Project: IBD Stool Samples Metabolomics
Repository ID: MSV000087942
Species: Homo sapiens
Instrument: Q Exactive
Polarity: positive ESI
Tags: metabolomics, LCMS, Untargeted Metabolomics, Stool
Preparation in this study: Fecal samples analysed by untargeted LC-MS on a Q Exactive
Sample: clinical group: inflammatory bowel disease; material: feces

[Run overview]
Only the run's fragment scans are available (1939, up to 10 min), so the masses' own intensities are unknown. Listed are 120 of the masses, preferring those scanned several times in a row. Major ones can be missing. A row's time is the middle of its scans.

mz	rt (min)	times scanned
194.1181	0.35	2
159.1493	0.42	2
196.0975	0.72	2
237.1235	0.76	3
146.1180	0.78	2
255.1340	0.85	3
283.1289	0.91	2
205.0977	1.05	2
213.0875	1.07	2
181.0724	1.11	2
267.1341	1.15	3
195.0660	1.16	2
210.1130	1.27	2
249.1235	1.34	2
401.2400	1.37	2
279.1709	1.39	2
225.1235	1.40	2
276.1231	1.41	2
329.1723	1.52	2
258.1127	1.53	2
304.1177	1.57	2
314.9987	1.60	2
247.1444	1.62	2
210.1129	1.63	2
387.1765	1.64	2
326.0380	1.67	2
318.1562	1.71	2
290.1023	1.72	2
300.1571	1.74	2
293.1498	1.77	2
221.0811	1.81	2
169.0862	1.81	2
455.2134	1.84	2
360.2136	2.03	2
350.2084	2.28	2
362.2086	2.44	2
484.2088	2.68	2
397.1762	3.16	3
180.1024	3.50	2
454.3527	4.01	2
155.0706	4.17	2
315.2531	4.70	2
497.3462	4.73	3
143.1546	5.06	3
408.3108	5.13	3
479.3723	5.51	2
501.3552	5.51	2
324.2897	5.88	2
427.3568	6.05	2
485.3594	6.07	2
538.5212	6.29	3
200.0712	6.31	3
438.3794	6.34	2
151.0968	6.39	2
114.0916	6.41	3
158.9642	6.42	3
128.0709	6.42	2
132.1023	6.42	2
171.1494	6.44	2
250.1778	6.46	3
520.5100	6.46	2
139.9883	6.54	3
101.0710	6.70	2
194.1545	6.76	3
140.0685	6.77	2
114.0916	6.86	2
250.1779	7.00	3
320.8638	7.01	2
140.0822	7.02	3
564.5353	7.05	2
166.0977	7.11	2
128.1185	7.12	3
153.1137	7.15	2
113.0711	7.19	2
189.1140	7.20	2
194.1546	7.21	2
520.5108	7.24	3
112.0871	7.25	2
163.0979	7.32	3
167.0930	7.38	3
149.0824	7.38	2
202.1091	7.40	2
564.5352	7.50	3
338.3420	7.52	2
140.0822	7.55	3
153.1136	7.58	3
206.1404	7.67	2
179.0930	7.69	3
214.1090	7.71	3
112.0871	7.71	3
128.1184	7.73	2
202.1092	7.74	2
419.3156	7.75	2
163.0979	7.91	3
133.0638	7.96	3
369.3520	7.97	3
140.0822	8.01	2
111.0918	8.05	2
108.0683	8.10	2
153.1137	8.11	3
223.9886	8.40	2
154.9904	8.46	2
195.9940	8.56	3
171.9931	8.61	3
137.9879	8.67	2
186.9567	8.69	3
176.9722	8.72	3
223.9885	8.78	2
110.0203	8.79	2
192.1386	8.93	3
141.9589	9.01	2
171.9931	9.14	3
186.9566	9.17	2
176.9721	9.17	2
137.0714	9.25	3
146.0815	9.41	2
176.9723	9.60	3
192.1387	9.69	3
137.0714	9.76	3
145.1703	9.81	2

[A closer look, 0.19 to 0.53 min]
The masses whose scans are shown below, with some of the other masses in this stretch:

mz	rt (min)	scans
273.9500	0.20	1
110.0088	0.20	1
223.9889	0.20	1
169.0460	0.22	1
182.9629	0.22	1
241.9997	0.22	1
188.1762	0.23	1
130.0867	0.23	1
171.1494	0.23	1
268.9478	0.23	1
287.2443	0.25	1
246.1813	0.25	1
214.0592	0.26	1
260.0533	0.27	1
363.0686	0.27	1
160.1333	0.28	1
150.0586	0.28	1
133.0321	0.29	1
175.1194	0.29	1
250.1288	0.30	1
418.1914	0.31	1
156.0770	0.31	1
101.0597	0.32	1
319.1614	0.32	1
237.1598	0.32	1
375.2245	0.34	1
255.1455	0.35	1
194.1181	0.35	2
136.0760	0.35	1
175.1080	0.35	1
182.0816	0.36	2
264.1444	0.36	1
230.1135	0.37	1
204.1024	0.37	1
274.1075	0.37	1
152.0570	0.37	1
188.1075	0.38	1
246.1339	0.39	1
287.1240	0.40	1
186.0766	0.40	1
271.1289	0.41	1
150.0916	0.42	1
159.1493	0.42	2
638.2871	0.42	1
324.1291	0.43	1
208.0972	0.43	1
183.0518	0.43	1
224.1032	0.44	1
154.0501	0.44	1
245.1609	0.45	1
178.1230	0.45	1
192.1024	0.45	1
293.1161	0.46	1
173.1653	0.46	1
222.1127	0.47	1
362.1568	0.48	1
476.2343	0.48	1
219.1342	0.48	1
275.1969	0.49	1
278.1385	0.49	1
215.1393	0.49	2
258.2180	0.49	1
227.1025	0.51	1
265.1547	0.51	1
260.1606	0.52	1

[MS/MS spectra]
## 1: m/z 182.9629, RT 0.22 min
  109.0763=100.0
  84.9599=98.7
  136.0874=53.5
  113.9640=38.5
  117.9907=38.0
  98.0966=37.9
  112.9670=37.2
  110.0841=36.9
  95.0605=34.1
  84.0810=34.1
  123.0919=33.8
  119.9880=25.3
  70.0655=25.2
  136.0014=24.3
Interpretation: No confident formula. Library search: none.

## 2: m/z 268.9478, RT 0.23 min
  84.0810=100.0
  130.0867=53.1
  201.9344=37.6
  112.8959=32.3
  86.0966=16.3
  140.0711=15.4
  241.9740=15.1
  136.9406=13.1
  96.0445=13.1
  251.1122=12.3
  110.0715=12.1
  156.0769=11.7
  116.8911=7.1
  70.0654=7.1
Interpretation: Reads as inorganic or metal-containing ion. This scan alone may not settle the call. Estimated probability 0.78.

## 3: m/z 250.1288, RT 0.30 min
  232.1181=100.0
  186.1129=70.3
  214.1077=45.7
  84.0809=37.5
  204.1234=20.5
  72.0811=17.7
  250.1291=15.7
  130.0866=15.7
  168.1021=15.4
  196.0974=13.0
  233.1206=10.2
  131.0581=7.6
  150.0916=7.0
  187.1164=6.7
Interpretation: Ion C10H20NO6+, likely [M+H]+ of C10H19NO6; structure open. Estimated probability 0.99. Class: Carboxylic acids and derivatives.
Peak assignments:
- 72.0811 C4H10N+
- 84.0809 C5H10N+
- 130.0866 C6H12NO2+
- 150.0916 C9H12NO+
- 168.1021 C9H14NO2+
- 186.1129 C9H16NO3+
- 196.0974 C10H14NO3+
- 204.1234 C9H18NO4+
- 214.1077 C10H16NO4+
- 232.1181 C10H18NO5+
- 250.1291 C10H20NO6+ precursor
Possible structures for C10H19NO6 [M+H]+ (probability):
- CC(C)C(NCC1(O)OCC(O)C1O)C(=O)O (in silico): 0.14
- CC(C)C(NCC(=O)C(O)C(O)CO)C(=O)O: 0.13
- O=C(O)CCCCNCC1(O)OCC(O)C1O: 0.04
- something else: 0.69

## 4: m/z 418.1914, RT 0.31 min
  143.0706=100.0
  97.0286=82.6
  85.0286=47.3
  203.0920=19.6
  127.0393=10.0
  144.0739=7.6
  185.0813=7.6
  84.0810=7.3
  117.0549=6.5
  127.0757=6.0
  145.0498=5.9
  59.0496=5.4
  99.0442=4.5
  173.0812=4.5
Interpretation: Composition C15H32NO12+; not identified further. Estimated probability 0.95.
Peak assignments:
- 59.0496 C3H7O+
- 85.0286 C4H5O2+
- 97.0286 C5H5O2+
- 99.0442 C5H7O2+
- 117.0549 C5H9O3+
- 127.0393 C6H7O3+
- 127.0757 C7H11O2+
- 143.0706 C7H11O3+
- 145.0498 C6H9O4+
- 173.0812 C8H13O4+
- 185.0813 C9H13O4+
- 203.0920 C9H15O5+

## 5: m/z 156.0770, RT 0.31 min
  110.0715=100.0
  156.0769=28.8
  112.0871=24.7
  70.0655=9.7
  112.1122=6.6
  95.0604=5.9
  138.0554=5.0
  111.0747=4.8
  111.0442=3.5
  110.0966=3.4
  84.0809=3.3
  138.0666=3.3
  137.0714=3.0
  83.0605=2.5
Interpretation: Composition C6H10N3O2+; not identified further. Estimated probability 1.00. Class: Carboxylic acids and derivatives.
Peak assignments:
- 70.0655 C4H8N+
- 95.0604 C5H7N2+
- 110.0715 C5H8N3+
- 112.0871 C5H10N3+
- 156.0769 C6H10N3O2+ precursor

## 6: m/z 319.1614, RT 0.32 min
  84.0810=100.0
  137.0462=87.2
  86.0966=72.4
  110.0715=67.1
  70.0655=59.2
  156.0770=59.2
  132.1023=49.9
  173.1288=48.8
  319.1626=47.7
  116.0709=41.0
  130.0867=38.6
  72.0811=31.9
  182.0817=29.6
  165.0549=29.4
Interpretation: Ion C12H23N4O6+, likely [M+H]+ of C12H22N4O6; structure open. Estimated probability 0.92.
Peak assignments:
- 70.0655 C4H8N+
- 72.0811 C4H10N+
- 84.0810 C5H10N+
- 86.0966 C5H12N+
- 110.0715 C5H8N3+
- 116.0709 C5H10NO2+
- 130.0867 C6H12NO2+
- 132.1023 C6H14NO2+
- 137.0462 C5H5N4O+
- 156.0770 C6H10N3O2+
- 165.0549 C9H9O3+
- 173.1288 C8H17N2O2+
- 182.0817 C9H12NO3+
- 319.1626 C12H23N4O6+ precursor

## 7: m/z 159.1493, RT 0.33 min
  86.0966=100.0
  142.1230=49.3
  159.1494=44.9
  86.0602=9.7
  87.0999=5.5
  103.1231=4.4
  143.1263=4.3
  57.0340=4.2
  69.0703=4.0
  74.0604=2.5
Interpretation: Neutral formula C8H18N2O ([M+H]+); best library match C3:0 Cadaverine, SMILES CCC(=O)NCCCCCN.
Peak assignments:
- 57.0340 C3H5O+
- 69.0703 C5H9+
- 74.0604 C3H8NO+
- 86.0602 C4H8NO+ (*CNC(=O)CC)
- 86.0966 C5H12N+ (*CCCCCN)
- 103.1231 C5H15N2+ (*NCCCCCN)
- 142.1230 C8H16NO+
- 159.1494 C8H19N2O+ precursor

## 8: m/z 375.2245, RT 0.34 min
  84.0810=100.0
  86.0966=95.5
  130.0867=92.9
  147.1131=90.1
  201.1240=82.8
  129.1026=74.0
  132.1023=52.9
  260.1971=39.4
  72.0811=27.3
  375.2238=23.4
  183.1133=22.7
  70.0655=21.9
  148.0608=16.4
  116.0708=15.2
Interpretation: Ion C16H31N4O6+, likely [M+H]+ of C16H30N4O6; structure open. Estimated probability 0.88. Class: Polypeptides.
Peak assignments:
- 70.0655 C4H8N+
- 72.0811 C4H10N+
- 84.0810 C5H10N+
- 86.0966 C5H12N+
- 116.0708 C5H10NO2+
- 129.1026 C6H13N2O+
- 130.0867 C6H12NO2+
- 132.1023 C6H14NO2+
- 147.1131 C6H15N2O2+
- 148.0608 C5H10NO4+
- 183.1133 C9H15N2O2+
- 201.1240 C9H17N2O3+
- 260.1971 C12H26N3O3+
- 375.2238 C16H31N4O6+ precursor
Possible structures for C16H30N4O6 [M+H]+ (probability):
- aspartylleucyllysine, CC(C)CC(NC(=O)C(N)CC(=O)O)C(=O)NC(CCCCN)C(=O)O: 0.27
- aspartylisoleucyllysine, CCC(C)C(NC(=O)C(N)CC(=O)O)C(=O)NC(CCCCN)C(=O)O: 0.06
- leucylaspartyllysine, CC(C)CC(N)C(=O)NC(CC(=O)O)C(=O)NC(CCCCN)C(=O)O: 0.04
- something else: 0.63

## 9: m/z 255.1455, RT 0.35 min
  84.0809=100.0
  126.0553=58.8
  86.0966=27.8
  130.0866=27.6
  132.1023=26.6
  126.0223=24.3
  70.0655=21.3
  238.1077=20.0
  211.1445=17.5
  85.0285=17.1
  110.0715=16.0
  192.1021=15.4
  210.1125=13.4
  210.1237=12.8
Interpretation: Composition C11H19N4O3+; not identified further. This scan alone may not settle the call. Estimated probability 0.93.
Peak assignments:
- 70.0655 C4H8N+
- 84.0809 C5H10N+
- 85.0285 C4H5O2+
- 86.0966 C5H12N+
- 110.0715 C5H8N3+
- 126.0553 C6H8NO2+
- 130.0866 C6H12NO2+
- 132.1023 C6H14NO2+
- 210.1237 C10H16N3O2+

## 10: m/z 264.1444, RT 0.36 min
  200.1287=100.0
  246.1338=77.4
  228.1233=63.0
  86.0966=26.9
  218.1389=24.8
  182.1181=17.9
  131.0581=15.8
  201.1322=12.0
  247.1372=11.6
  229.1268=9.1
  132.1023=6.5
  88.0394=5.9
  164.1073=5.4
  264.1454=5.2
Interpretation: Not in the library, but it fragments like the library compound (CC(C)CC(NC(C=O)C(O)C(O)C(O)CO)C(=O)O) offset by -30.0106 = -CH2O. So [M+H]+ of C11H21NO6. Treat the relationship as a lead only.
Peak assignments:
- 86.0966 C5H12N+
- 88.0394 C3H6NO2+
- 132.1023 C6H14NO2+
- 164.1073 C10H14NO+
- 182.1181 C10H16NO2+
- 200.1287 C10H18NO3+
- 218.1389 C10H20NO4+
- 228.1233 C11H18NO4+
- 246.1338 C11H20NO5+
- 264.1454 C11H22NO6+ precursor

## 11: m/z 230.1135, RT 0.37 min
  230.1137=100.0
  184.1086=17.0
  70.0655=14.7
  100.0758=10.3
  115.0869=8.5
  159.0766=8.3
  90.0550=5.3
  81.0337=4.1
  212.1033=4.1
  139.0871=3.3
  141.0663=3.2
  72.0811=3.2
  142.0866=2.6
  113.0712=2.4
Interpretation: Ion C9H16N3O4+, likely [M+H]+ of C9H15N3O4; structure open. Estimated probability 0.75.
Peak assignments:
- 70.0655 C4H8N+
- 72.0811 C4H10N+
- 81.0337 C5H5O+
- 90.0550 C3H8NO2+
- 100.0758 C5H10NO+
- 113.0712 C5H9N2O+
- 115.0869 C5H11N2O+
- 139.0871 C7H11N2O+
- 141.0663 C6H9N2O2+
- 142.0866 C7H12NO2+
- 159.0766 C6H11N2O3+
- 184.1086 C8H14N3O2+
- 212.1033 C9H14N3O3+
- 230.1137 C9H16N3O4+ precursor

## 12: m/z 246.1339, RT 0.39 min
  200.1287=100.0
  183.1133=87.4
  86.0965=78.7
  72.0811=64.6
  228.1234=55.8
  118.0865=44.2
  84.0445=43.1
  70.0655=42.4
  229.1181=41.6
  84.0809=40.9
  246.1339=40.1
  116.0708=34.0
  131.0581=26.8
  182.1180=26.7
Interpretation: Elutes with scan 10, and together they fit one molecule, C11H21NO6, as [M+H]+ there and [M+H-H2O]+ here. The ion is then C11H20NO5+.
Peak assignments:
- 70.0655 C4H8N+
- 72.0811 C4H10N+
- 84.0445 C4H6NO+
- 84.0809 C5H10N+
- 86.0965 C5H12N+
- 116.0708 C5H10NO2+
- 118.0865 C5H12NO2+
- 182.1180 C10H16NO2+
- 200.1287 C10H18NO3+
- 228.1234 C11H18NO4+
- 246.1339 C11H20NO5+ precursor

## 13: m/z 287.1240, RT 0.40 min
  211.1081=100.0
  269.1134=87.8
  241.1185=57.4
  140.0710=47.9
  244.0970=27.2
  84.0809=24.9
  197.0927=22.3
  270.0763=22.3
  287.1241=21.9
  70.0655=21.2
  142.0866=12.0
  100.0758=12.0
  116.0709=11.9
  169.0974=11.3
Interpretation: Ion C12H19N2O6+, likely [M+H]+ of C12H18N2O6; structure open. Estimated probability 0.80.
Peak assignments:
- 70.0655 C4H8N+
- 84.0809 C5H10N+
- 100.0758 C5H10NO+
- 116.0709 C5H10NO2+
- 140.0710 C7H10NO2+
- 142.0866 C7H12NO2+
- 169.0974 C8H13N2O2+
- 197.0927 C9H13N2O3+
- 211.1081 C10H15N2O3+
- 241.1185 C11H17N2O4+
- 269.1134 C12H17N2O5+
- 287.1241 C12H19N2O6+ precursor

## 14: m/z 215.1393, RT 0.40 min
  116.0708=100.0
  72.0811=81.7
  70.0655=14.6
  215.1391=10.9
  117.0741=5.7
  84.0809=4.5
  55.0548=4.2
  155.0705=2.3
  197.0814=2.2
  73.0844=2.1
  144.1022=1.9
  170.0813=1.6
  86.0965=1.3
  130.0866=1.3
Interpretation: Valylproline, C10H18N2O3, [M+H]+, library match (level 2). SMILES CC(C)C(N)C(=O)N1CCCC1C(=O)O. Belongs to Carboxylic acids and derivatives.
Peak assignments:
- 55.0548 C4H7+
- 70.0655 C4H8N+ pyrrolinium (proline/pyrrolidine immonium)
- 72.0811 C4H10N+ valine immonium
- 84.0809 C5H10N+
- 86.0965 C5H12N+
- 116.0708 C5H10NO2+ (*N1CCCC1C(=O)O)
- 130.0866 C6H12NO2+
- 170.0813 C8H12NO3+
- 215.1391 C10H19N2O3+ precursor

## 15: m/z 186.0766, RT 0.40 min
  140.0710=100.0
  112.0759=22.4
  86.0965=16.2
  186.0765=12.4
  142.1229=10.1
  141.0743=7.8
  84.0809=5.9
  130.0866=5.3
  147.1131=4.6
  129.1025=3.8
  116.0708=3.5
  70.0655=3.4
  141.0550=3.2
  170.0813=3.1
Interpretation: Composition C8H12NO4+; not identified further. Estimated probability 1.00.
Peak assignments:
- 84.0809 C5H10N+
- 86.0965 C5H12N+
- 112.0759 C6H10NO+
- 130.0866 C6H12NO2+
- 140.0710 C7H10NO2+
- 186.0765 C8H12NO4+ precursor

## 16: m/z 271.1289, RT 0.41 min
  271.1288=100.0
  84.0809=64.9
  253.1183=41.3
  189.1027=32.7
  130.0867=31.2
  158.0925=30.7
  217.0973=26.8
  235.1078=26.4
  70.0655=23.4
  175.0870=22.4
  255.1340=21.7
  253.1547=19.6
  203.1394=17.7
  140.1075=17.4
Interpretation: Composition C12H19N2O5+; not identified further. Estimated probability 0.99.
Peak assignments:
- 70.0655 C4H8N+
- 84.0809 C5H10N+
- 130.0867 C6H12NO2+
- 140.1075 C8H14NO+
- 175.0870 C10H11N2O+
- 189.1027 C11H13N2O+
- 217.0973 C12H13N2O2+
- 235.1078 C12H15N2O3+
- 253.1183 C12H17N2O4+
- 271.1288 C12H19N2O5+ precursor

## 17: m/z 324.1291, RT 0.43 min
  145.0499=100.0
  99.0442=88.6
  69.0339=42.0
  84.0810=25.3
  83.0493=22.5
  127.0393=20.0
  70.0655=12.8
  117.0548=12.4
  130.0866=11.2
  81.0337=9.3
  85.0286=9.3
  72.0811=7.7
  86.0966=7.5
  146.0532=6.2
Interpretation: Best ion formula, uncertain: C12H22NO9+. Estimated probability 0.81.
Peak assignments:
- 69.0339 C4H5O+
- 81.0337 C5H5O+
- 83.0493 C5H7O+
- 85.0286 C4H5O2+
- 99.0442 C5H7O2+
- 117.0548 C5H9O3+
- 127.0393 C6H7O3+
- 145.0499 C6H9O4+

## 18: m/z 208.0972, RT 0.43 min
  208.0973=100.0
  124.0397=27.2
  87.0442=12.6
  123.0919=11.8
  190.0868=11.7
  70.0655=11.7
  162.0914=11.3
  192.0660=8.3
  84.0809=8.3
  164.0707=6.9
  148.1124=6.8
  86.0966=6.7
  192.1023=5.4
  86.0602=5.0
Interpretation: Composition C11H14NO3+; not identified further. Estimated probability 0.99.
Peak assignments:
- 70.0655 C4H8N+
- 84.0809 C5H10N+
- 86.0602 C4H8NO+
- 87.0442 C4H7O2+
- 124.0397 C6H6NO2+
- 162.0914 C10H12NO+
- 164.0707 C9H10NO2+
- 190.0868 C11H12NO2+
- 192.0660 C10H10NO3+
- 208.0973 C11H14NO3+ precursor
Possible structures for C11H13NO3 [M+H]+ (probability):
- thurfyl nicotinate, O=C(OCC1CCCO1)c1cccnc1: 0.17
- something else: 0.83

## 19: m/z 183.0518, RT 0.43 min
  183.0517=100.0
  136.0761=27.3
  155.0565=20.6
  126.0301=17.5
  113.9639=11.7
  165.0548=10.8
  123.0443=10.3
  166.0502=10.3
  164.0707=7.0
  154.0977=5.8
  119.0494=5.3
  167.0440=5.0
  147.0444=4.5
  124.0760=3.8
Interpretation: Best ion formula, uncertain: C6H7N4O3+.

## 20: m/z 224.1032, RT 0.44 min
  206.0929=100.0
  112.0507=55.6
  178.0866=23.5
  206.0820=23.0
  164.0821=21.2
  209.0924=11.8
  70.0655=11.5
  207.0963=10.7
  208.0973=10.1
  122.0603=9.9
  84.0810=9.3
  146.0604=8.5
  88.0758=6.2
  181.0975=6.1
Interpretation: Ion C10H14N3O3+, likely [M+H]+ of C10H13N3O3; structure open. Estimated probability 0.76.
Peak assignments:
- 70.0655 C4H8N+
- 84.0810 C5H10N+
- 88.0758 C4H10NO+
- 112.0507 C4H6N3O+
- 122.0603 C7H8NO+
- 146.0604 C9H8NO+
- 164.0821 C8H10N3O+
- 181.0975 C9H13N2O2+
- 206.0929 C10H12N3O2+

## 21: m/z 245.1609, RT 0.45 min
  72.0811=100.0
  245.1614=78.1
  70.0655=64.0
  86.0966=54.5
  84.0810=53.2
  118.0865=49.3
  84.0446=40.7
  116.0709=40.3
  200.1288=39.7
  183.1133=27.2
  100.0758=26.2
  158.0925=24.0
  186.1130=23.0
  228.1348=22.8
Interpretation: Ion C10H21N4O3+, likely [M+H]+ of C10H20N4O3; structure open. Estimated probability 0.86. Class: Carboxylic acids and derivatives.
Peak assignments:
- 70.0655 C4H8N+
- 72.0811 C4H10N+
- 84.0446 C4H6NO+
- 84.0810 C5H10N+
- 86.0966 C5H12N+
- 100.0758 C5H10NO+
- 116.0709 C5H10NO2+
- 118.0865 C5H12NO2+
- 158.0925 C6H12N3O2+
- 183.1133 C9H15N2O2+
- 186.1130 C9H16NO3+
- 228.1348 C10H18N3O3+
- 245.1614 C10H21N4O3+ precursor
Possible structures for C10H20N4O3 [M+H]+ (probability):
- C4:0 N-Acyl Arginine, CCCC(=O)NC(CCCNC(=N)N)C(=O)O (in silico): 0.07
- CC(C)C(=O)NC(CCCNC(=N)N)C(=O)O (in silico): 0.04
- something else: 0.89

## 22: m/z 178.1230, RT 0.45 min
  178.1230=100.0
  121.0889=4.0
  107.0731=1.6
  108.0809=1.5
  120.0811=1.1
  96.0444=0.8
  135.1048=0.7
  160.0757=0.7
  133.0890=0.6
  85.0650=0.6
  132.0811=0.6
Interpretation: Composition C11H16NO+; not identified further. Estimated probability 0.98.
Peak assignments:
- 85.0650 C5H9O+
- 96.0444 C5H6NO+
- 107.0731 C7H9N+•
- 108.0809 C7H10N+
- 120.0811 C8H10N+
- 121.0889 C8H11N+•
- 132.0811 C9H10N+
- 133.0890 C9H11N+•
- 135.1048 C9H13N+•
- 178.1230 C11H16NO+ precursor

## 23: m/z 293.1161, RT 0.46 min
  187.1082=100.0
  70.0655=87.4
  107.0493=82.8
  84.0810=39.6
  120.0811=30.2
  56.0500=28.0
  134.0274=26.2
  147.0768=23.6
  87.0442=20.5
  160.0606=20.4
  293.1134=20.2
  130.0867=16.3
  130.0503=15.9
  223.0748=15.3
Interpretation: Ion C11H21N2O5S+, likely [M+H]+ of C11H20N2O5S; structure open. This scan alone may not settle the call. Estimated probability 0.79.
Peak assignments:
- 56.0500 C3H6N+
- 70.0655 C4H8N+
- 84.0810 C5H10N+
- 87.0442 C4H7O2+
- 107.0493 C7H7O+
- 120.0811 C8H10N+
- 130.0503 C5H8NO3+
- 130.0867 C6H12NO2+
- 134.0274 C4H8NO2S+
- 147.0768 C5H11N2O3+
- 160.0606 C6H10NO4+
- 187.1082 C8H15N2O3+
- 223.0748 C7H15N2O4S+
Possible structures for C11H20N2O5S [M+H]+ (probability):
- CCCC(=O)NC(CCSCC(N)C(=O)O)C(=O)O (in silico): 0.16
- something else: 0.84

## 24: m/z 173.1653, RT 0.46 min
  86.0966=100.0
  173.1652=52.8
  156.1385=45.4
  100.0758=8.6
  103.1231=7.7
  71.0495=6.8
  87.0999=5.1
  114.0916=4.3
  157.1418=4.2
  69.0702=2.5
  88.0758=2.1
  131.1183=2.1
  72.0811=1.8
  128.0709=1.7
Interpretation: Ion C9H21N2O+, likely [M+H]+ of C9H20N2O; structure open. Estimated probability 0.99. Class: Carboximidic acids and derivatives.
Peak assignments:
- 71.0495 C4H7O+
- 86.0966 C5H12N+
- 100.0758 C5H10NO+
- 103.1231 C5H15N2+
- 114.0916 C6H12NO+
- 156.1385 C9H18NO+
- 173.1652 C9H21N2O+ precursor
Possible structures for C9H20N2O [M+H]+ (probability):
- N-(5-aminopentyl)butanamide, CCCC(=O)NCCCCCN (in silico): 0.11
- N-(5-aminopentyl)-2-methylpropanamide, CC(C)C(=O)NCCCCCN: 0.05
- something else: 0.84

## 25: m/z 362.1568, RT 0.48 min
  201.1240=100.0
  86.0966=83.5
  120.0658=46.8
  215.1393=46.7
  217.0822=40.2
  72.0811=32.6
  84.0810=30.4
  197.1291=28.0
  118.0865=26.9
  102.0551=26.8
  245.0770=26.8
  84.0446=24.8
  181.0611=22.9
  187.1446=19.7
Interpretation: Ion C14H24N3O8+, likely [M+H]+ of C14H23N3O8; structure open. Estimated probability 0.99.
Peak assignments:
- 72.0811 C4H10N+
- 84.0446 C4H6NO+
- 84.0810 C5H10N+
- 86.0966 C5H12N+
- 102.0551 C4H8NO2+
- 118.0865 C5H12NO2+
- 120.0658 C4H10NO3+
- 181.0611 C8H9N2O3+
- 187.1446 C9H19N2O2+
- 197.1291 C10H17N2O2+
- 201.1240 C9H17N2O3+
- 215.1393 C10H19N2O3+
- 217.0822 C8H13N2O5+
- 245.0770 C9H13N2O6+

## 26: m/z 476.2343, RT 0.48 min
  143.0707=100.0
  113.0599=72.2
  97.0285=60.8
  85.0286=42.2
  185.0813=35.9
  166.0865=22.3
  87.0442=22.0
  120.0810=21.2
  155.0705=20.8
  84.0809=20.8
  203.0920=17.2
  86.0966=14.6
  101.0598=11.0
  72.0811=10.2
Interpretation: Composition C18H38NO13+; not identified further. Estimated probability 0.92.
Peak assignments:
- 85.0286 C4H5O2+
- 87.0442 C4H7O2+
- 97.0285 C5H5O2+
- 101.0598 C5H9O2+
- 113.0599 C6H9O2+
- 143.0707 C7H11O3+
- 155.0705 C8H11O3+
- 166.0865 C9H12NO2+
- 185.0813 C9H13O4+
- 203.0920 C9H15O5+

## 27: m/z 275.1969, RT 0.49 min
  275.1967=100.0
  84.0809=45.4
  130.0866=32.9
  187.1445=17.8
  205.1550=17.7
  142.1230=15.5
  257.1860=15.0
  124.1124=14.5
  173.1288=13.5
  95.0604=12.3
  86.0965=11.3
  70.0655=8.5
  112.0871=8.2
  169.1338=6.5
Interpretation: Ion C13H27N2O4+, likely [M+H]+ of C13H26N2O4; structure open. Estimated probability 0.96. Class: Carboxylic acids and derivatives.
Peak assignments:
- 70.0655 C4H8N+
- 84.0809 C5H10N+
- 86.0965 C5H12N+
- 95.0604 C5H7N2+
- 124.1124 C8H14N+
- 130.0866 C6H12NO2+
- 142.1230 C8H16NO+
- 169.1338 C9H17N2O+
- 173.1288 C8H17N2O2+
- 187.1445 C9H19N2O2+
- 205.1550 C9H21N2O3+
- 257.1860 C13H25N2O3+
- 275.1967 C13H27N2O4+ precursor
Possible structures for C13H26N2O4 [M+H]+ (probability):
- CCCC(=O)NC(CCCCNCC(C)O)C(=O)O (in silico): 0.13
- something else: 0.87

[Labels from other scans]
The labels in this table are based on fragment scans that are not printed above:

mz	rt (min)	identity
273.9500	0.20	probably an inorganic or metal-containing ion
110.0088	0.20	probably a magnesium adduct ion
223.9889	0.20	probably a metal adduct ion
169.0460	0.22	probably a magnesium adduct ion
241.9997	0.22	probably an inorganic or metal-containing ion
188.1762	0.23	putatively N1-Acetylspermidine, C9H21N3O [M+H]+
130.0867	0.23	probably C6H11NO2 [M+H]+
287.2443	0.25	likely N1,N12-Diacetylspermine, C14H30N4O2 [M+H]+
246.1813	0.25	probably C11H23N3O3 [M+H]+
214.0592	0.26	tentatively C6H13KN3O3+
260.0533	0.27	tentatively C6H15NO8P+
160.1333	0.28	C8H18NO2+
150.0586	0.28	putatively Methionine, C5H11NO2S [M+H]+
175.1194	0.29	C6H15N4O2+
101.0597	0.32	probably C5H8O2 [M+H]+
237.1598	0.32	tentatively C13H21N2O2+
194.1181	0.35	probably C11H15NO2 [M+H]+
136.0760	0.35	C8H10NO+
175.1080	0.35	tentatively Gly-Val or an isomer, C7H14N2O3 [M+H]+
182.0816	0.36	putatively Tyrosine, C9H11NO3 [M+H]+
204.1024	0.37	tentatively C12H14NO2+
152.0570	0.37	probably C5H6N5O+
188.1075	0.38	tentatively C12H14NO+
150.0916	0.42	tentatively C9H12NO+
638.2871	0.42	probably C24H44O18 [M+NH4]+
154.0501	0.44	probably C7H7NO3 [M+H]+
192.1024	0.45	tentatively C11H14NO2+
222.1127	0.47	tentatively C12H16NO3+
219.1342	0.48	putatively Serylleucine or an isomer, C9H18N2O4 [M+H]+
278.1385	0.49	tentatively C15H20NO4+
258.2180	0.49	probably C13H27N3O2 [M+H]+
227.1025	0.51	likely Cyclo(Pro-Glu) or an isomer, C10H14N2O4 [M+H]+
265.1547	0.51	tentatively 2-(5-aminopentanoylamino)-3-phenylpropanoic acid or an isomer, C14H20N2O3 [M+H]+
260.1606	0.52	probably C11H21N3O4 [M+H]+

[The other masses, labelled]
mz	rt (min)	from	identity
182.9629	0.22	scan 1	unassigned
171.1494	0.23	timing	probably [M+H-NH3]+ of the molecule that gives 188.1762 (putatively N1-Acetylspermidine)
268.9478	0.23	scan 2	probably an inorganic or metal-containing ion
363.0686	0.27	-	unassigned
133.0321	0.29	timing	probably [M+H-NH3]+ of the molecule that gives 150.0586 (putatively Methionine)
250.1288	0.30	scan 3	probably C10H19NO6 [M+H]+
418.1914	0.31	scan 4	C15H32NO12+
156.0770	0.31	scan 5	C6H10N3O2+
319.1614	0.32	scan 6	probably C12H22N4O6 [M+H]+
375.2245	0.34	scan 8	probably C16H30N4O6 [M+H]+
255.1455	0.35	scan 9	probably C11H19N4O3+
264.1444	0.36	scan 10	probably C11H21NO6 [M+H]+
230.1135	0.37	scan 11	probably C9H15N3O4 [M+H]+
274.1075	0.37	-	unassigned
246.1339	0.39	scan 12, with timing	probably [M+H-H2O]+ of the molecule that gives 264.1444 (C11H21NO6)
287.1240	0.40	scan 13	probably C12H18N2O6 [M+H]+
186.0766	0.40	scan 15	C8H12NO4+
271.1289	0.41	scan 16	C12H19N2O5+
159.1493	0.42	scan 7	putatively C3:0 Cadaverine, C8H18N2O [M+H]+
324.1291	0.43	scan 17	tentatively C12H22NO9+
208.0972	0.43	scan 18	C11H14NO3+
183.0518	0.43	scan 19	tentatively C6H7N4O3+
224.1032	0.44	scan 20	probably C10H13N3O3 [M+H]+
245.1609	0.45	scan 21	probably C10H20N4O3 [M+H]+
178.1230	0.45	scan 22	C11H16NO+
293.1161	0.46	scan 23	probably C11H20N2O5S [M+H]+
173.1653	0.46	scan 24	probably C9H20N2O [M+H]+
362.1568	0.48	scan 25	probably C14H23N3O8 [M+H]+
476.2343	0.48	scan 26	C18H38NO13+
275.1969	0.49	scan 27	probably C13H26N2O4 [M+H]+
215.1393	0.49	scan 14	putatively Valylproline, C10H18N2O3 [M+H]+

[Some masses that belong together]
- At 0.23 min, 2 masses probably come from one molecule, putatively N1-Acetylspermidine (C9H21N3O): 188.1762 [M+H]+ and 171.1494 [M+H-NH3]+.
- At 0.28 min, 2 masses probably come from one molecule, putatively Methionine (C5H11NO2S): 150.0586 [M+H]+ and 133.0321 [M+H-NH3]+.
- At 0.36 min, 2 masses probably come from one molecule, C11H21NO6: 264.1444 [M+H]+ and 246.1339 [M+H-H2O]+.